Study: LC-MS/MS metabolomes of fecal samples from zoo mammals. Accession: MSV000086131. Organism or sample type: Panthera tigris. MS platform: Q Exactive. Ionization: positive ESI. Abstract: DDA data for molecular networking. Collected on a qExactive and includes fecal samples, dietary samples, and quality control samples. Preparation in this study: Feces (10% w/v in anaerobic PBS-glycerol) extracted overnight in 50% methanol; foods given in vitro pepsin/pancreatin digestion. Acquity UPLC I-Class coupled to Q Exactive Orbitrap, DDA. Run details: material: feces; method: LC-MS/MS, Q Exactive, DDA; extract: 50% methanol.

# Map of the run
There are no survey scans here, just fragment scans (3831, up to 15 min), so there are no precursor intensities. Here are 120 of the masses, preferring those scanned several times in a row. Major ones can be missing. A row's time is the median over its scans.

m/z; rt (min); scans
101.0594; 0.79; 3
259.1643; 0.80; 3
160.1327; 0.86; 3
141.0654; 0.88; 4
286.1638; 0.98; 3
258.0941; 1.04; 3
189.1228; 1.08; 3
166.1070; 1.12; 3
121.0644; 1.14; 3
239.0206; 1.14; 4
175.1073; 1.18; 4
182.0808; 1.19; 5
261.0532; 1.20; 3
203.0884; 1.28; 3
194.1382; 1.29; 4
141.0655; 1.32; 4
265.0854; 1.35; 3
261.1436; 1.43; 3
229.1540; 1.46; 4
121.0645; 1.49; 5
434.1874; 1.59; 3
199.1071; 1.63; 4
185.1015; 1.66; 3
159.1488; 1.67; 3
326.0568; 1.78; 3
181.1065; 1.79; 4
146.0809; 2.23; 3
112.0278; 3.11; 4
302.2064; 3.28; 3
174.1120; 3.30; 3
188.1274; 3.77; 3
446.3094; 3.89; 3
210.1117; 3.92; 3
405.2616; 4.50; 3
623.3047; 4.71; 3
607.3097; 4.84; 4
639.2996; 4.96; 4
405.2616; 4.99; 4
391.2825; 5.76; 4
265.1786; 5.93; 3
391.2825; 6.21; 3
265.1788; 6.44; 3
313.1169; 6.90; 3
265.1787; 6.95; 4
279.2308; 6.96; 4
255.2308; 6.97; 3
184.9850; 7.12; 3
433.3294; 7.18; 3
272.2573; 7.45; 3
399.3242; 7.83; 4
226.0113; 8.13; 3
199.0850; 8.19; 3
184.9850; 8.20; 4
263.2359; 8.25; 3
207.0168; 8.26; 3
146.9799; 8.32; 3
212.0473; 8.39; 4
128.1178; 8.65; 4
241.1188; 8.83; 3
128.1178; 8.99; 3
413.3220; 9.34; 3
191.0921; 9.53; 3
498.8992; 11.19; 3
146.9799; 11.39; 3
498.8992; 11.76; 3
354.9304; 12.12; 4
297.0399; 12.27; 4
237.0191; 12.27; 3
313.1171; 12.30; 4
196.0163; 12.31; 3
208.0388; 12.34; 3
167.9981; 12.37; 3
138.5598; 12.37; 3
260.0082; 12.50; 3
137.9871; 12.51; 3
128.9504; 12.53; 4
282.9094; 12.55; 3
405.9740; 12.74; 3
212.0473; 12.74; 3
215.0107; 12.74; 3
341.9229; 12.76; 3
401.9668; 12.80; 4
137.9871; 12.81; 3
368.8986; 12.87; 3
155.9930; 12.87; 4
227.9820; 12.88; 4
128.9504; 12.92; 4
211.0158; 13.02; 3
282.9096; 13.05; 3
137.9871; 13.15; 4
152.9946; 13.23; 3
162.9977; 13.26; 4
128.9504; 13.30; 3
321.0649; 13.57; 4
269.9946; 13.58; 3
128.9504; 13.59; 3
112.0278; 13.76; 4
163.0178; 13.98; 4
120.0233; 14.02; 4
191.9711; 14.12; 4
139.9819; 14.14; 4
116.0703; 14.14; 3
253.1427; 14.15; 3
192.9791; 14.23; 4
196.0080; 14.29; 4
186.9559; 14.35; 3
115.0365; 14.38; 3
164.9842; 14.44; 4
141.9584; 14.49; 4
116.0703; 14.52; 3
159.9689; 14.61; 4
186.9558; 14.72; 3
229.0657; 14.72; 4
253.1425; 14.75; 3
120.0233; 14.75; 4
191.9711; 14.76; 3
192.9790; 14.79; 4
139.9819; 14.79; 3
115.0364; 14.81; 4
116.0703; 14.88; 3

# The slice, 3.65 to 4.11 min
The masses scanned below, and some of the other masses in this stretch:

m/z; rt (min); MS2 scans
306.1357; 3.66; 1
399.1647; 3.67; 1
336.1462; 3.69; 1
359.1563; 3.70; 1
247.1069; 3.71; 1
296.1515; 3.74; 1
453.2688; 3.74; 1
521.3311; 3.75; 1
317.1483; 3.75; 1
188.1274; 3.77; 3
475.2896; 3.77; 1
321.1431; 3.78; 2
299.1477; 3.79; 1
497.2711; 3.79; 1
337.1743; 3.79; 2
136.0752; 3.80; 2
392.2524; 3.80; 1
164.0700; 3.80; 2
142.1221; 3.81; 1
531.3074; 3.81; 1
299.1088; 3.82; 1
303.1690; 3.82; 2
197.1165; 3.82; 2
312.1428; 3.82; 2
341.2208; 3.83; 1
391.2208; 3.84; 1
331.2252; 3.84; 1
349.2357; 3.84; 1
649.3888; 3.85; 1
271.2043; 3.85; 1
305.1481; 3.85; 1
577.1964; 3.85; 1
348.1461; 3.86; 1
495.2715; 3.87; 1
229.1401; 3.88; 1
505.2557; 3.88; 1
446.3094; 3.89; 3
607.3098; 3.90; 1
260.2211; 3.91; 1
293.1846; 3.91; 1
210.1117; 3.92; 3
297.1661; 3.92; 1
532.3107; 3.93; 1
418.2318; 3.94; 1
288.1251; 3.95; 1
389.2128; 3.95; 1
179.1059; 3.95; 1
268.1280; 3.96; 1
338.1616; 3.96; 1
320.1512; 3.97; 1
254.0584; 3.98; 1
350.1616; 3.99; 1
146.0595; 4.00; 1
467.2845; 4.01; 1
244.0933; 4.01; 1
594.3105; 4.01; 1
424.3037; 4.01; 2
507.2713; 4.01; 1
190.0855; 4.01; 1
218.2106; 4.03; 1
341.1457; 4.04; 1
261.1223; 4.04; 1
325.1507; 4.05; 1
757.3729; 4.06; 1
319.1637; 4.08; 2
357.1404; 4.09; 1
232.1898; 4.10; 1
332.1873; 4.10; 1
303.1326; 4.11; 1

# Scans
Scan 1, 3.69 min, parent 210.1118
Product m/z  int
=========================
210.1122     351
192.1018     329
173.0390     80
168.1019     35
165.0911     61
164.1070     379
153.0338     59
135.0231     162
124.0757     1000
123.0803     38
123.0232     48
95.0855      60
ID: Likely formula C11H15NO3 ([M+H]+, ion C11H16NO3+). Estimated probability 0.77.
Peak assignments: 210.1122 C11H16NO3+ (precursor) | 192.1018 C11H14NO2+ (H2O lost) | 165.0911 C10H13O2+ (CH3NO lost) | 164.1070 C10H14NO+ (CH2O2 lost) | 124.0757 C7H10NO+ (C4H6O2 lost) | 95.0855 C7H11+ (C4H5NO3 lost)

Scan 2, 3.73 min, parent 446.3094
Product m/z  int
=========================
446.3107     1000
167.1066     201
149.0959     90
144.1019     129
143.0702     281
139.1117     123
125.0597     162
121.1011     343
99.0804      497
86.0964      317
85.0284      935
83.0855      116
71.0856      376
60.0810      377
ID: A weak lead: CAR 16:1;O3, C23H43NO7, [M+H]+. Estimated probability 0.77.
Peak assignments: 446.3107 C23H44NO7+ (precursor) | 167.1066 C10H15O2+ | 149.0959 C10H13O+ | 144.1019 C7H14NO2+ | 143.0702 C7H11O3+ | 139.1117 C9H15O+ | 125.0597 C7H9O2+ | 121.1011 C9H13+ | 99.0804 C6H11O+ | 86.0964 C5H12N+ | 85.0284 C4H5O2+ | 83.0855 C6H11+ | 71.0856 C5H11+ | 60.0810 C3H10N+

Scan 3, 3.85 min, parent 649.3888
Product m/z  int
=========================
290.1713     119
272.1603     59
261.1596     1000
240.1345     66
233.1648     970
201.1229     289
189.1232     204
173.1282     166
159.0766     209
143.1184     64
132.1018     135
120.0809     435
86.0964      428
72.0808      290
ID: Likely formula C32H52N6O8 ([M+H]+, ion C32H53N6O8+). Estimated probability 0.96.
Peak assignments: 290.1713 C12H24N3O5+ | 272.1603 C12H22N3O4+ | 261.1596 C15H21N2O2+ | 240.1345 C11H18N3O3+ | 233.1648 C14H21N2O+ | 201.1229 C9H17N2O3+ | 189.1232 C8H17N2O3+ | 173.1282 C8H17N2O2+ | 159.0766 C6H11N2O3+ | 143.1184 C7H15N2O+ | 132.1018 C6H14NO2+ | 120.0809 C8H10N+ | 86.0964 C5H12N+ | 72.0808 C4H10N+

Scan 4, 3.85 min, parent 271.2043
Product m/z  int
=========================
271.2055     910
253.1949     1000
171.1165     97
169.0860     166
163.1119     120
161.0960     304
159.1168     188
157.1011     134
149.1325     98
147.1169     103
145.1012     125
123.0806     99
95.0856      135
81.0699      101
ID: Ion formula C19H27O+; adduct and structure open. Possibly formed in the source. Estimated probability 1.00.
Peak assignments: 271.2055 C19H27O+ (precursor) | 253.1949 C19H25+ (H2O lost) | 171.1165 C13H15+ (C6H12O lost) | 163.1119 C11H15O+ (C8H12 lost) | 161.0960 C11H13O+ (C8H14 lost) | 159.1168 C12H15+ (C7H12O lost) | 157.1011 C12H13+ (C7H14O lost) | 149.1325 C11H17+ (C8H10O lost) | 147.1169 C11H15+ (C8H12O lost) | 145.1012 C11H13+ (C8H14O lost) | 123.0806 C8H11O+ (C11H16 lost) | 95.0856 C7H11+ (C12H16O lost) | 81.0699 C6H9+ (C13H18O lost)

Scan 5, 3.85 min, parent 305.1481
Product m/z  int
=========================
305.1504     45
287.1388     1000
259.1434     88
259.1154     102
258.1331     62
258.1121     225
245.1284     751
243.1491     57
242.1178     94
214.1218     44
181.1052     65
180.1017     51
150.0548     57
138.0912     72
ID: Likely formula C16H20N2O4 ([M+H]+, ion C16H21N2O4+). Estimated probability 0.96. Likely class: Pyrrolines.
Chance of each structure for C16H20N2O4 [M+H]+: CCC1=C(C=C2NC(=O)C(CCC(=O)O)=C2C)NC(=O)C1C 11% | CCC1C(=O)NC(C=C2NC(=O)C(CCC(=O)O)=C2C)=C1C 11% | not listed 78%
Peak assignments: 305.1504 C16H21N2O4+ (precursor) | 287.1388 C16H19N2O3+ (H2O lost) | 259.1434 C15H19N2O2+ (CH2O2 lost) | 258.1121 C15H16NO3+ (CH5NO lost) | 245.1284 C14H17N2O2+ (C2H4O2 lost) | 243.1491 C15H19N2O+ (CH2O3 lost) | 242.1178 C15H16NO2+ (CH5NO2 lost) | 214.1218 C14H16NO+ (C2H5NO3 lost) | 180.1017 C10H14NO2+ (C6H7NO2 lost) | 150.0548 C8H8NO2+ (C8H13NO2 lost) | 138.0912 C8H12NO+ (C8H9NO3 lost)

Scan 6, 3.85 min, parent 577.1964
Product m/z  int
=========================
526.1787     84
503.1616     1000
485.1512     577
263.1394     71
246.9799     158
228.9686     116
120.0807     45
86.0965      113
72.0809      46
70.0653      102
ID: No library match. Formula candidates: C22H33N4O14+, score 0.36. By mass alone: 86.0965 C5H12N+, 70.0653 C4H8N+.

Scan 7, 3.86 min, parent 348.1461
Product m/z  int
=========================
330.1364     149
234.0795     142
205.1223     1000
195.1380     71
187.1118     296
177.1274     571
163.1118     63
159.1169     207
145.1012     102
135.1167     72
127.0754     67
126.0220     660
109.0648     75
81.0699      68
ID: Ion formula C15H26NO6S+; adduct and structure open. Estimated probability 0.94.
Chance of each structure for C15H25NO6S [M+H]+: CC(=CCC(=O)NCCS(=O)(=O)O)CCC=C(C)CCC(=O)O (in silico) 10% | not listed 90%
Peak assignments: 330.1364 C15H24NO5S+ (H2O lost) | 234.0795 C9H16NO4S+ (C6H10O2 lost) | 205.1223 C13H17O2+ | 195.1380 C12H19O2+ (C3H7NO4S lost) | 187.1118 C13H15O+ | 177.1274 C12H17O+ (C3H9NO5S lost) | 163.1118 C11H15O+ (C4H11NO5S lost) | 159.1169 C12H15+ | 145.1012 C11H13+ | 135.1167 C10H15+ | 127.0754 C7H11O2+ | 126.0220 C2H8NO3S+ | 109.0648 C7H9O+ | 81.0699 C6H9+

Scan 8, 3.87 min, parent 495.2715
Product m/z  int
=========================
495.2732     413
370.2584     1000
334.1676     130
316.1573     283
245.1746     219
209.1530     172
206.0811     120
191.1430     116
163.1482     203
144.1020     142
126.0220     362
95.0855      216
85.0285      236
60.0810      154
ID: Likely formula C22H42N2O8S ([M+H]+, ion C22H43N2O8S+). Estimated probability 0.83.
Chance of each structure for C22H42N2O8S [M+H]+: C[N+](C)(C)CC(CC(=O)[O-])OC(=O)CCCCCCCCCCCC(=O)NCCS(=O)(=O)O (in silico) 21% | not listed 79%
Peak assignments: 495.2732 C22H43N2O8S+ (precursor) | 370.2584 C20H36NO5+ (C2H7NO3S lost) | 334.1676 C15H28NO5S+ (C7H15NO3 lost) | 316.1573 C15H26NO4S+ (C7H17NO4 lost) | 245.1746 C13H25O4+ | 209.1530 C13H21O2+ | 206.0811 C11H12NO3+ | 191.1430 C13H19O+ | 163.1482 C12H19+ | 144.1020 C7H14NO2+ | 126.0220 C2H8NO3S+ | 95.0855 C7H11+ | 85.0285 C4H5O2+ | 60.0810 C3H10N+

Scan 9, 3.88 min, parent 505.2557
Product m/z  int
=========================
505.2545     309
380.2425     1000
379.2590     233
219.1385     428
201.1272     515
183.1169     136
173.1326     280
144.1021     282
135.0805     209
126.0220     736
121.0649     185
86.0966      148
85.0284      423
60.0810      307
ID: Ion formula probably C23H41N2O8S+. Estimated probability 0.54.
Peak assignments: 505.2545 C23H41N2O8S+ (precursor) | 380.2425 C21H34NO5+ (C2H7NO3S lost) | 379.2590 C21H35N2O4+ (C2H6O4S lost) | 219.1385 C14H19O2+ | 201.1272 C14H17O+ | 183.1169 C14H15+ | 173.1326 C13H17+ | 144.1021 C7H14NO2+ | 135.0805 C9H11O+ | 126.0220 C2H8NO3S+ | 121.0649 C8H9O+ | 86.0966 C5H12N+ | 85.0284 C4H5O2+ | 60.0810 C3H10N+

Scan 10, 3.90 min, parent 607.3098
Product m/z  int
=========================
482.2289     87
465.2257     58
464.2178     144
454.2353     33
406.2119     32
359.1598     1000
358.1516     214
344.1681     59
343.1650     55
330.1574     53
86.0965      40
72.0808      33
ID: Likely formula C33H42N4O7 ([M+H]+, ion C33H43N4O7+). Estimated probability 0.91.
Peak assignments: 482.2289 C26H32N3O6+ (C7H11NO lost) | 464.2178 C26H30N3O5+ (C7H13NO2 lost) | 359.1598 C19H23N2O5+ | 358.1516 C19H22N2O5+• | 343.1650 C19H23N2O4+

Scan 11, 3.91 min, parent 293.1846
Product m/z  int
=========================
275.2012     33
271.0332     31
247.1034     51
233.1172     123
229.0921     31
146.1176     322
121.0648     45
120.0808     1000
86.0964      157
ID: Likely formula C16H24N2O3 ([M+H]+, ion C16H25N2O3+). Estimated probability 0.96. Likely class: Carboxylic acids and derivatives.
Chance of each structure for C16H24N2O3 [M+H]+: COC(=O)C(CC(C)C)NC(=O)C(N)Cc1ccccc1 46% | COC(=O)C(Cc1ccccc1)NC(=O)C(N)CC(C)C 7% | CCC(C)C(NC(=O)C(N)Cc1ccccc1)C(=O)OC (in silico) 3% | not listed 44%
Peak assignments: 233.1172 C14H17O3+ (C2H8N2 lost) | 146.1176 C7H16NO2+ (C9H9NO lost) | 121.0648 C8H9O+ (C8H16N2O2 lost) | 120.0808 C8H10N+ (C8H15NO3 lost) | 86.0964 C5H12N+

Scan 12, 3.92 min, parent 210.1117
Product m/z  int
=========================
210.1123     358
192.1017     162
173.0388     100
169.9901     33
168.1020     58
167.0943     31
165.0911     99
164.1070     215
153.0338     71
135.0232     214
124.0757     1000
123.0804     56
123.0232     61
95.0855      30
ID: Ion formula C11H16NO3+; adduct and structure open. Estimated probability 1.00.
Peak assignments: 210.1123 C11H16NO3+ (precursor) | 192.1017 C11H14NO2+ (H2O lost) | 168.1020 C9H14NO2+ (C2H2O lost) | 165.0911 C10H13O2+ (CH3NO lost) | 164.1070 C10H14NO+ (CH2O2 lost) | 124.0757 C7H10NO+ (C4H6O2 lost) | 123.0804 C8H11O+ (C3H5NO2 lost)

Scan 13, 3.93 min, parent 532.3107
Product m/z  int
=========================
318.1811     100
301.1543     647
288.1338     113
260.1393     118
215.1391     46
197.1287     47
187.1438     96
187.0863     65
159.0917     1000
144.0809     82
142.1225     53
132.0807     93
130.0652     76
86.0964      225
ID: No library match. Formula candidates: C27H42N5O6+, score 0.35. By mass alone: 159.0917 C10H11N2+, 144.0809 C10H10N+, 142.1225 C8H16NO+, 132.0807 C9H10N+, 130.0652 C9H8N+, 86.0964 C5H12N+. Often a marker: 159.0917 (tryptophan immonium), 86.0964 (leucine or isoleucine immonium); isomers are possible.

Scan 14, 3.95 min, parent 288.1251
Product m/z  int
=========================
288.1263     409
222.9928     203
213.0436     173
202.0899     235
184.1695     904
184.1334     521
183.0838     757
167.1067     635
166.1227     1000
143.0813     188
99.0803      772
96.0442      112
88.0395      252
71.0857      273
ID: Ion formula C13H22NO4S+; adduct and structure open. Estimated probability 0.95.
Peak assignments: 288.1263 C13H22NO4S+ (precursor) | 202.0899 C9H16NO2S+ (C4H6O2 lost) | 184.1695 C11H22NO+ (C2O3S lost) | 184.1334 C10H18NO2+ (C3H4O2S lost) | 183.0838 C10H15OS+ (C3H7NO3 lost) | 167.1067 C10H15O2+ (C3H7NO2S lost) | 166.1227 C10H16NO+ (C3H6O3S lost) | 99.0803 C6H11O+ (C7H11NO3S lost) | 96.0442 C5H6NO+ (C8H16O3S lost) | 88.0395 C3H6NO2+ | 71.0857 C5H11+

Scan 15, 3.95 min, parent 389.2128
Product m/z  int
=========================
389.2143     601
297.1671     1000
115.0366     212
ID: Ion formula probably C17H34NaO8+. Estimated probability 0.59.
Peak assignments: 389.2143 C17H34NaO8+ (precursor) | 297.1671 C14H26NaO5+ (C3H8O3 lost) | 115.0366 C3H8NaO3+

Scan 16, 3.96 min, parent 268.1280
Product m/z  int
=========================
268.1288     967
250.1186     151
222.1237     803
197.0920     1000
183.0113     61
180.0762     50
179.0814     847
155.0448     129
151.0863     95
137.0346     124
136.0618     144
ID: Likely formula C12H17N3O4 ([M+H]+, ion C12H18N3O4+). Estimated probability 0.76.
Peak assignments: 268.1288 C12H18N3O4+ (precursor) | 250.1186 C12H16N3O3+ (H2O lost) | 222.1237 C11H16N3O2+ (CH2O2 lost) | 197.0920 C9H13N2O3+ (C3H5NO lost) | 180.0762 C8H10N3O2+ (C4H8O2 lost) | 179.0814 C9H11N2O2+ (C3H7NO2 lost) | 155.0448 C6H7N2O3+ (C6H11NO lost) | 151.0863 C8H11N2O+ (C4H7NO3 lost) | 137.0346 C6H5N2O2+ (C6H13NO2 lost)

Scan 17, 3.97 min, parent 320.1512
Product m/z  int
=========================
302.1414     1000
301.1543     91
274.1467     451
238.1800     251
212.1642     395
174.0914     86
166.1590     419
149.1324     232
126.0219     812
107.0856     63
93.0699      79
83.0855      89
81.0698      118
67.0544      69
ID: Ion formula C14H26NO5S+; adduct and structure open. Estimated probability 1.00.
Peak assignments: 302.1414 C14H24NO4S+ (H2O lost) | 274.1467 C13H24NO3S+ (CH2O2 lost) | 238.1800 C14H24NO2+ (H2O3S lost) | 212.1642 C12H22NO2+ (C2H4O3S lost) | 174.0914 C11H12NO+ | 166.1590 C11H20N+ (C3H6O5S lost) | 149.1324 C11H17+ (C3H9NO5S lost) | 126.0219 C2H8NO3S+ (C12H18O2 lost) | 107.0856 C8H11+ | 93.0699 C7H9+ | 83.0855 C6H11+ | 81.0698 C6H9+ | 67.0544 C5H7+

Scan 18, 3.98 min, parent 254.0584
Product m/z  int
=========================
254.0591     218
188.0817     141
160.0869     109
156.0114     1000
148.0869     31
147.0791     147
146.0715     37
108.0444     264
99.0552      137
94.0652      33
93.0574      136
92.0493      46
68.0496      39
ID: Likely formula C10H11N3O3S ([M+H]+, ion C10H12N3O3S+). Estimated probability 1.00. Likely class: Benzene and substituted derivatives.
Peak assignments: 254.0591 C10H12N3O3S+ (precursor) | 188.0817 C10H10N3O+ (H2O2S lost) | 160.0869 C9H10N3+ (CH2O3S lost) | 156.0114 C6H6NO2S+ (C4H6N2O lost) | 147.0791 C8H9N3+• | 108.0444 C6H6NO+ (C4H6N2O2S lost) | 99.0552 C4H7N2O+ (C6H5NO2S lost) | 93.0574 C6H7N+• | 92.0493 C6H6N+ (C4H6N2O3S lost)

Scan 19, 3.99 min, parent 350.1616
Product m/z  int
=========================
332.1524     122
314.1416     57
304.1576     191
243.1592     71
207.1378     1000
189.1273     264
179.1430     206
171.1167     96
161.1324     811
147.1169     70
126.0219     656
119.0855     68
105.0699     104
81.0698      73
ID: Ion formula probably C15H28NO6S+. Estimated probability 0.54.
Peak assignments: 332.1524 C15H26NO5S+ (H2O lost) | 314.1416 C15H24NO4S+ (2 H2O lost) | 304.1576 C14H26NO4S+ (CH2O2 lost) | 243.1592 C13H23O4+ (C2H5NO2S lost) | 207.1378 C13H19O2+ | 189.1273 C13H17O+ | 179.1430 C12H19O+ (C3H9NO5S lost) | 171.1167 C13H15+ | 161.1324 C12H17+ | 147.1169 C11H15+ | 126.0219 C2H8NO3S+ | 119.0855 C9H11+ | 105.0699 C8H9+ | 81.0698 C6H9+

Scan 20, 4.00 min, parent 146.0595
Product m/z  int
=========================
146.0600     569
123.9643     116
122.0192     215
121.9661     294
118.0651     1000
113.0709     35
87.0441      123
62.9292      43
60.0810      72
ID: Ion formula C9H8NO+; adduct and structure open. Estimated probability 1.00.
Peak assignments: 146.0600 C9H8NO+ (precursor) | 118.0651 C8H8N+ (CO lost)

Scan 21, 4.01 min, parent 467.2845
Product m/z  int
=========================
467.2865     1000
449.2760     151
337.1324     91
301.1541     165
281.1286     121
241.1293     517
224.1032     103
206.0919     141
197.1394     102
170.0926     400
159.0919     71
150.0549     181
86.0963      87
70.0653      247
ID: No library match. Formula candidates: C23H39N4O6+, score 0.61. If right, neutral C23H38N4O6, [M+H]+. Assuming C23H39N4O6+: assigned ions: 449.2760 C23H37N4O5+, 241.1293 C10H17N4O3+, 224.1032 C10H14N3O3+, 206.0919 C10H12N3O2+, 197.1394 C9H17N4O+, 170.0926 C7H12N3O2+, 159.0919 C10H11N2+, 150.0549 C8H8NO2+, 86.0963 C5H12N+, 70.0653 C4H8N+. Precursor loses H2O to 449.2760.

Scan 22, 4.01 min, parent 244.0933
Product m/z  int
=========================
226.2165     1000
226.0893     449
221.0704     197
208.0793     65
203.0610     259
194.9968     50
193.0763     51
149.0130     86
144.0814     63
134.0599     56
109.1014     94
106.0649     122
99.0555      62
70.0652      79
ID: Ion formula C12H15NNaO3+; adduct and structure open. This ion alone may not settle the call.

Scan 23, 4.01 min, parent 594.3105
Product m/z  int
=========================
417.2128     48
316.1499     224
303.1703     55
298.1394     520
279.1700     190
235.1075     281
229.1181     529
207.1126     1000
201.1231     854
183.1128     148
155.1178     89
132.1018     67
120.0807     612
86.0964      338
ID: Likely formula C28H43N5O9 ([M+H]+, ion C28H44N5O9+). Estimated probability 0.96.
Peak assignments: 316.1499 C13H22N3O6+ | 303.1703 C17H23N2O3+ | 298.1394 C13H20N3O5+ | 279.1700 C15H23N2O3+ | 235.1075 C12H15N2O3+ | 229.1181 C10H17N2O4+ | 207.1126 C11H15N2O2+ | 201.1231 C9H17N2O3+ | 183.1128 C9H15N2O2+ | 155.1178 C8H15N2O+ | 132.1018 C6H14NO2+ | 120.0807 C8H10N+ | 86.0964 C5H12N+

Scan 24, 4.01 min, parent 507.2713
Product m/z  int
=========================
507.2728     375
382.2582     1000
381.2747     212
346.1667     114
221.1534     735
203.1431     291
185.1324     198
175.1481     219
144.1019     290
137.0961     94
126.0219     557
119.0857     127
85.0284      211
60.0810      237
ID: Ion formula probably C23H43N2O8S+. Estimated probability 0.51.
Peak assignments: 507.2728 C23H43N2O8S+ (precursor) | 382.2582 C21H36NO5+ (C2H7NO3S lost) | 381.2747 C21H37N2O4+ (C2H6O4S lost) | 221.1534 C14H21O2+ | 203.1431 C14H19O+ | 185.1324 C14H17+ | 175.1481 C13H19+ | 144.1019 C7H14NO2+ | 137.0961 C9H13O+ | 126.0219 C2H8NO3S+ | 119.0857 C9H11+ | 85.0284 C4H5O2+ | 60.0810 C3H10N+

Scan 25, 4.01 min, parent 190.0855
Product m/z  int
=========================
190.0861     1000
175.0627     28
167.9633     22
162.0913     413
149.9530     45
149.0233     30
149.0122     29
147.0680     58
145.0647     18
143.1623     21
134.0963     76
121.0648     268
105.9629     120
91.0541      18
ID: Ion formula C11H12NO2+; adduct and structure open. Estimated probability 1.00.
Peak assignments: 190.0861 C11H12NO2+ (precursor) | 162.0913 C10H12NO+ (CO lost) | 147.0680 C9H9NO+• | 145.0647 C10H9O+ (CH3NO lost) | 134.0963 C9H12N+ (C2O2 lost) | 121.0648 C8H9O+ (C3H3NO lost) | 91.0541 C7H7+ (C4H5NO2 lost)

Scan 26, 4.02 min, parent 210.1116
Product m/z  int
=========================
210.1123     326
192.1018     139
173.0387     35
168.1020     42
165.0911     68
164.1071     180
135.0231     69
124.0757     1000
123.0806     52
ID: Likely formula C11H15NO3 ([M+H]+, ion C11H16NO3+). Estimated probability 0.78.
Peak assignments: 210.1123 C11H16NO3+ (precursor) | 192.1018 C11H14NO2+ (H2O lost) | 168.1020 C9H14NO2+ (C2H2O lost) | 165.0911 C10H13O2+ (CH3NO lost) | 164.1071 C10H14NO+ (CH2O2 lost) | 124.0757 C7H10NO+ (C4H6O2 lost) | 123.0806 C8H11O+ (C3H5NO2 lost)

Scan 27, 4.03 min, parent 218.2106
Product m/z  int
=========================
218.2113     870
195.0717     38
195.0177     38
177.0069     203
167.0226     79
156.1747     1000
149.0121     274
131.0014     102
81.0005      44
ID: Likely formula C12H27NO2 ([M+H]+, ion C12H28NO2+). Estimated probability 0.98.
Chance of each structure for C12H27NO2 [M+H]+: 2-[2-(octylamino)ethoxy]ethanol, CCCCCCCCNCCOCCO 29% | not listed 71%
Peak assignments: 218.2113 C12H28NO2+ (precursor) | 156.1747 C10H22N+ (C2H6O2 lost)

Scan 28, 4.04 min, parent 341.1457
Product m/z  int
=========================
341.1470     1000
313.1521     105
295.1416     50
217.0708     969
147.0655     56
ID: Likely formula C17H22N2O4 ([M+Na]+, ion C17H22N2NaO4+). This ion alone may not settle the call. Estimated probability 0.89.
Peak assignments: 341.1470 C17H22N2NaO4+ (precursor) | 313.1521 C16H22N2NaO3+ (CO lost) | 295.1416 C16H20N2NaO2+ (CH2O2 lost) | 217.0708 C10H12NNaO3+• | 147.0655 C6H11O4+ (C11H11N2Na lost)

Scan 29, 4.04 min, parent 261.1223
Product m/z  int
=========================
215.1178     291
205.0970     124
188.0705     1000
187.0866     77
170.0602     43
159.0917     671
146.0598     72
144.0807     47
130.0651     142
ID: Likely formula C14H16N2O3 ([M+H]+, ion C14H17N2O3+). Estimated probability 1.00.
Chance of each structure for C14H16N2O3 [M+H]+: 3-(1H-indol-3-yl)-2-(propanoylamino)propanoic acid, CCC(=O)NC(Cc1c[nH]c2ccccc12)C(=O)O (in silico) 12% | not listed 88%
Peak assignments: 215.1178 C13H15N2O+ (CH2O2 lost) | 205.0970 C11H13N2O2+ (C3H4O lost) | 188.0705 C11H10NO2+ (C3H7NO lost) | 187.0866 C11H11N2O+ (C3H6O2 lost) | 170.0602 C11H8NO+ (C3H9NO2 lost) | 159.0917 C10H11N2+ (C4H6O3 lost) | 146.0598 C9H8NO+ (C5H9NO2 lost) | 144.0807 C10H10N+ (C4H7NO3 lost) | 130.0651 C9H8N+ (C5H9NO3 lost)

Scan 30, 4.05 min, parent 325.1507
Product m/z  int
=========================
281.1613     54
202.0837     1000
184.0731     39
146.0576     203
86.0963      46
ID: Likely formula C17H22N2O3 ([M+Na]+, ion C17H22N2NaO3+). Estimated probability 0.73.
Peak assignments: 281.1613 C16H22N2NaO+ (CO2 lost) | 202.0837 C10H13NNaO2+ (C7H9NO lost) | 146.0576 C7H9NNaO+ (C10H13NO2 lost) | 86.0963 C5H12N+

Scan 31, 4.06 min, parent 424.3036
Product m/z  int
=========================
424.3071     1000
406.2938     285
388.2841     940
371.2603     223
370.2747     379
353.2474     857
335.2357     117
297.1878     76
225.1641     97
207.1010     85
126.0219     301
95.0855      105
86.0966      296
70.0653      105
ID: Ion formula C24H42NO5+; adduct and structure open. Estimated probability 0.98.
Chance of each structure for C24H41NO5 [M+H]+: CC(CCC(=O)O)C1CCC2C3C(O)CC4CC(N)(O)CCC4(C)C3CC(O)C12C 20% | CC(CCC(=O)O)C1CCC2C3C(CC(O)C12C)C1(C)CCC(O)CC1CC3(N)O 19% | CC(CCC(=O)O)C1CCC2C3C(O)CC4CC(O)CC(N)C4(C)C3CC(O)C12C 17% | CC(CCC(=O)O)C1CCC2(N)C3C(O)CC4CC(O)CCC4(C)C3CC(O)C12C 7% | not listed 37%
Peak assignments: 424.3071 C24H42NO5+ (precursor) | 406.2938 C24H40NO4+ (H2O lost) | 388.2841 C24H38NO3+ (2 H2O lost) | 370.2747 C24H36NO2+ (3 H2O lost) | 353.2474 C24H33O2+ | 335.2357 C24H31O+ | 225.1641 C17H21+ | 207.1010 C12H15O3+ | 95.0855 C7H11+ | 86.0966 C5H12N+ | 70.0653 C4H8N+

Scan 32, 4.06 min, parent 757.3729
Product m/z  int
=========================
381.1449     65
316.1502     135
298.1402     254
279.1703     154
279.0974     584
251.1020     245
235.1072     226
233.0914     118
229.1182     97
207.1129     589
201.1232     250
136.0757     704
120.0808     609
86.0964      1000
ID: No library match. Formula candidates: C36H57N2O15+, score 0.27. By mass alone: 136.0757 C8H10NO+, 120.0808 C8H10N+, 86.0964 C5H12N+. Often a marker: 136.0757 (tyrosine immonium), 120.0808 (phenylalanine immonium), 86.0964 (leucine or isoleucine immonium); isomers are possible.

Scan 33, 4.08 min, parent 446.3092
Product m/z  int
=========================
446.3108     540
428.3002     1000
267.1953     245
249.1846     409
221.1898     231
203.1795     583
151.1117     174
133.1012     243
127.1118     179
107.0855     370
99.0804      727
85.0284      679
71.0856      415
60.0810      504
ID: A weak lead: CAR 16:1;O3, C23H43NO7, [M+H]+. Estimated probability 0.66.
Peak assignments: 446.3108 C23H44NO7+ (precursor) | 428.3002 C23H42NO6+ (H2O lost) | 267.1953 C16H27O3+ (C7H17NO4 lost) | 221.1898 C15H25O+ | 203.1795 C15H23+ | 151.1117 C10H15O+ | 133.1012 C10H13+ | 127.1118 C8H15O+ | 107.0855 C8H11+ | 99.0804 C6H11O+ | 85.0284 C4H5O2+ | 71.0856 C5H11+ | 60.0810 C3H10N+

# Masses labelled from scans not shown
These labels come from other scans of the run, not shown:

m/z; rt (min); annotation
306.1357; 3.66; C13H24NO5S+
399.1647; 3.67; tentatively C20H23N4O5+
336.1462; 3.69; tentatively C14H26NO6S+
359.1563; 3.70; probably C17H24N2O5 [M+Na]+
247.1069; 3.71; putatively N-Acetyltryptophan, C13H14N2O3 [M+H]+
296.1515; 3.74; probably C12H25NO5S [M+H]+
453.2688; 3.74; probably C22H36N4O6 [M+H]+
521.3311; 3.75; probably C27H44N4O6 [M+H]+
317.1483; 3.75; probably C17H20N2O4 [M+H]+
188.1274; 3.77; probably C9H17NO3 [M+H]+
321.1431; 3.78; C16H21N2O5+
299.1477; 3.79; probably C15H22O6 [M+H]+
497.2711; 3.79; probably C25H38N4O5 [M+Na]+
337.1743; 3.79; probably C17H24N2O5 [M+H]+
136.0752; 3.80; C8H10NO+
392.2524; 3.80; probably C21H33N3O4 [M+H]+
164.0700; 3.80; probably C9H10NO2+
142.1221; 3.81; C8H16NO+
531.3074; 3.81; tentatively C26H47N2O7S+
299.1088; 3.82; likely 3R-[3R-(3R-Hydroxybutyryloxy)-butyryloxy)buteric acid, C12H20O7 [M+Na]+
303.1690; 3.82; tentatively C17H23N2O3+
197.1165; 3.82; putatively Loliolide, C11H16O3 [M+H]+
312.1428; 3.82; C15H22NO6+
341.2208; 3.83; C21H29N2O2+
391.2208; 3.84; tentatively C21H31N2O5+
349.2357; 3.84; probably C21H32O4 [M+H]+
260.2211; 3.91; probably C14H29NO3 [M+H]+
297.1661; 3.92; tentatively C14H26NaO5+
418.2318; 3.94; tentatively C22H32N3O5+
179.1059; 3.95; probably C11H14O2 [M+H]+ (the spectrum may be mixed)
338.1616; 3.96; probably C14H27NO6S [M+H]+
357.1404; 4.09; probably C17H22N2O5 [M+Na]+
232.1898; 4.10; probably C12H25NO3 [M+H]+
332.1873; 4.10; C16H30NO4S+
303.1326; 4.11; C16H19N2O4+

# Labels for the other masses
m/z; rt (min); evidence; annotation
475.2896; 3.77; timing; probably [M+H]+ of the molecule that gives 497.2711 (C25H38N4O5)
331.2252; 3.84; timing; probably [M+H-H2O]+ of the molecule that gives 349.2357 (C21H32O4)
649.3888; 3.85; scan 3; probably C32H52N6O8 [M+H]+
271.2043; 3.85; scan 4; C19H27O+
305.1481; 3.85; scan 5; probably C16H20N2O4 [M+H]+
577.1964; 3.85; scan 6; not assigned
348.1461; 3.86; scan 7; C15H26NO6S+
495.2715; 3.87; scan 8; probably C22H42N2O8S [M+H]+
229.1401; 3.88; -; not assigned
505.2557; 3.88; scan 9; tentatively C23H41N2O8S+
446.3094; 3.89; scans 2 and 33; tentatively CAR 16:1;O3, C23H43NO7 [M+H]+
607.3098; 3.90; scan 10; probably C33H42N4O7 [M+H]+
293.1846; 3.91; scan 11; probably C16H24N2O3 [M+H]+
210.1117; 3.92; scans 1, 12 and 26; probably C11H15NO3 [M+H]+
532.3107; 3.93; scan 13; not assigned
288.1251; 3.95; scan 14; C13H22NO4S+
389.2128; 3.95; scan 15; tentatively C17H34NaO8+
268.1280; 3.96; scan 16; probably C12H17N3O4 [M+H]+
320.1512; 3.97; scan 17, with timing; probably [M+H-H2O]+ of the molecule that gives 338.1616 (C14H27NO6S)
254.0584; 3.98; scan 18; probably C10H11N3O3S [M+H]+
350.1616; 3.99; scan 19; tentatively C15H28NO6S+
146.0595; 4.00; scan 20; C9H8NO+
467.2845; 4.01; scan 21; not assigned
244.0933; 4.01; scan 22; probably C12H15NNaO3+
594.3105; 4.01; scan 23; probably C28H43N5O9 [M+H]+
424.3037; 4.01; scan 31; C24H42NO5+
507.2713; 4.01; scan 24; tentatively C23H43N2O8S+
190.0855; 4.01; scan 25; C11H12NO2+
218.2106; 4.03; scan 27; probably C12H27NO2 [M+H]+
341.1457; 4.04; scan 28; probably C17H22N2O4 [M+Na]+
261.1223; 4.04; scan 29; probably C14H16N2O3 [M+H]+
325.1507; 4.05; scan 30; probably C17H22N2O3 [M+Na]+
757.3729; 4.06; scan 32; not assigned
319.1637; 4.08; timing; probably [M+H]+ of the molecule that gives 341.1457 (C17H22N2O4)

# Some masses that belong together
- At 3.79 min, 2 masses probably come from one molecule, C25H38N4O5: 497.2711 [M+Na]+ and 475.2896 [M+H]+.
- At 3.84 min, 2 masses probably come from one molecule, C21H32O4: 349.2357 [M+H]+ and 331.2252 [M+H-H2O]+.
- At 3.96 min, 2 masses probably come from one molecule, C14H27NO6S: 338.1616 [M+H]+ and 320.1512 [M+H-H2O]+.
- At 4.04 min, 2 masses probably come from one molecule, C17H22N2O4: 341.1457 [M+Na]+ and 319.1637 [M+H]+.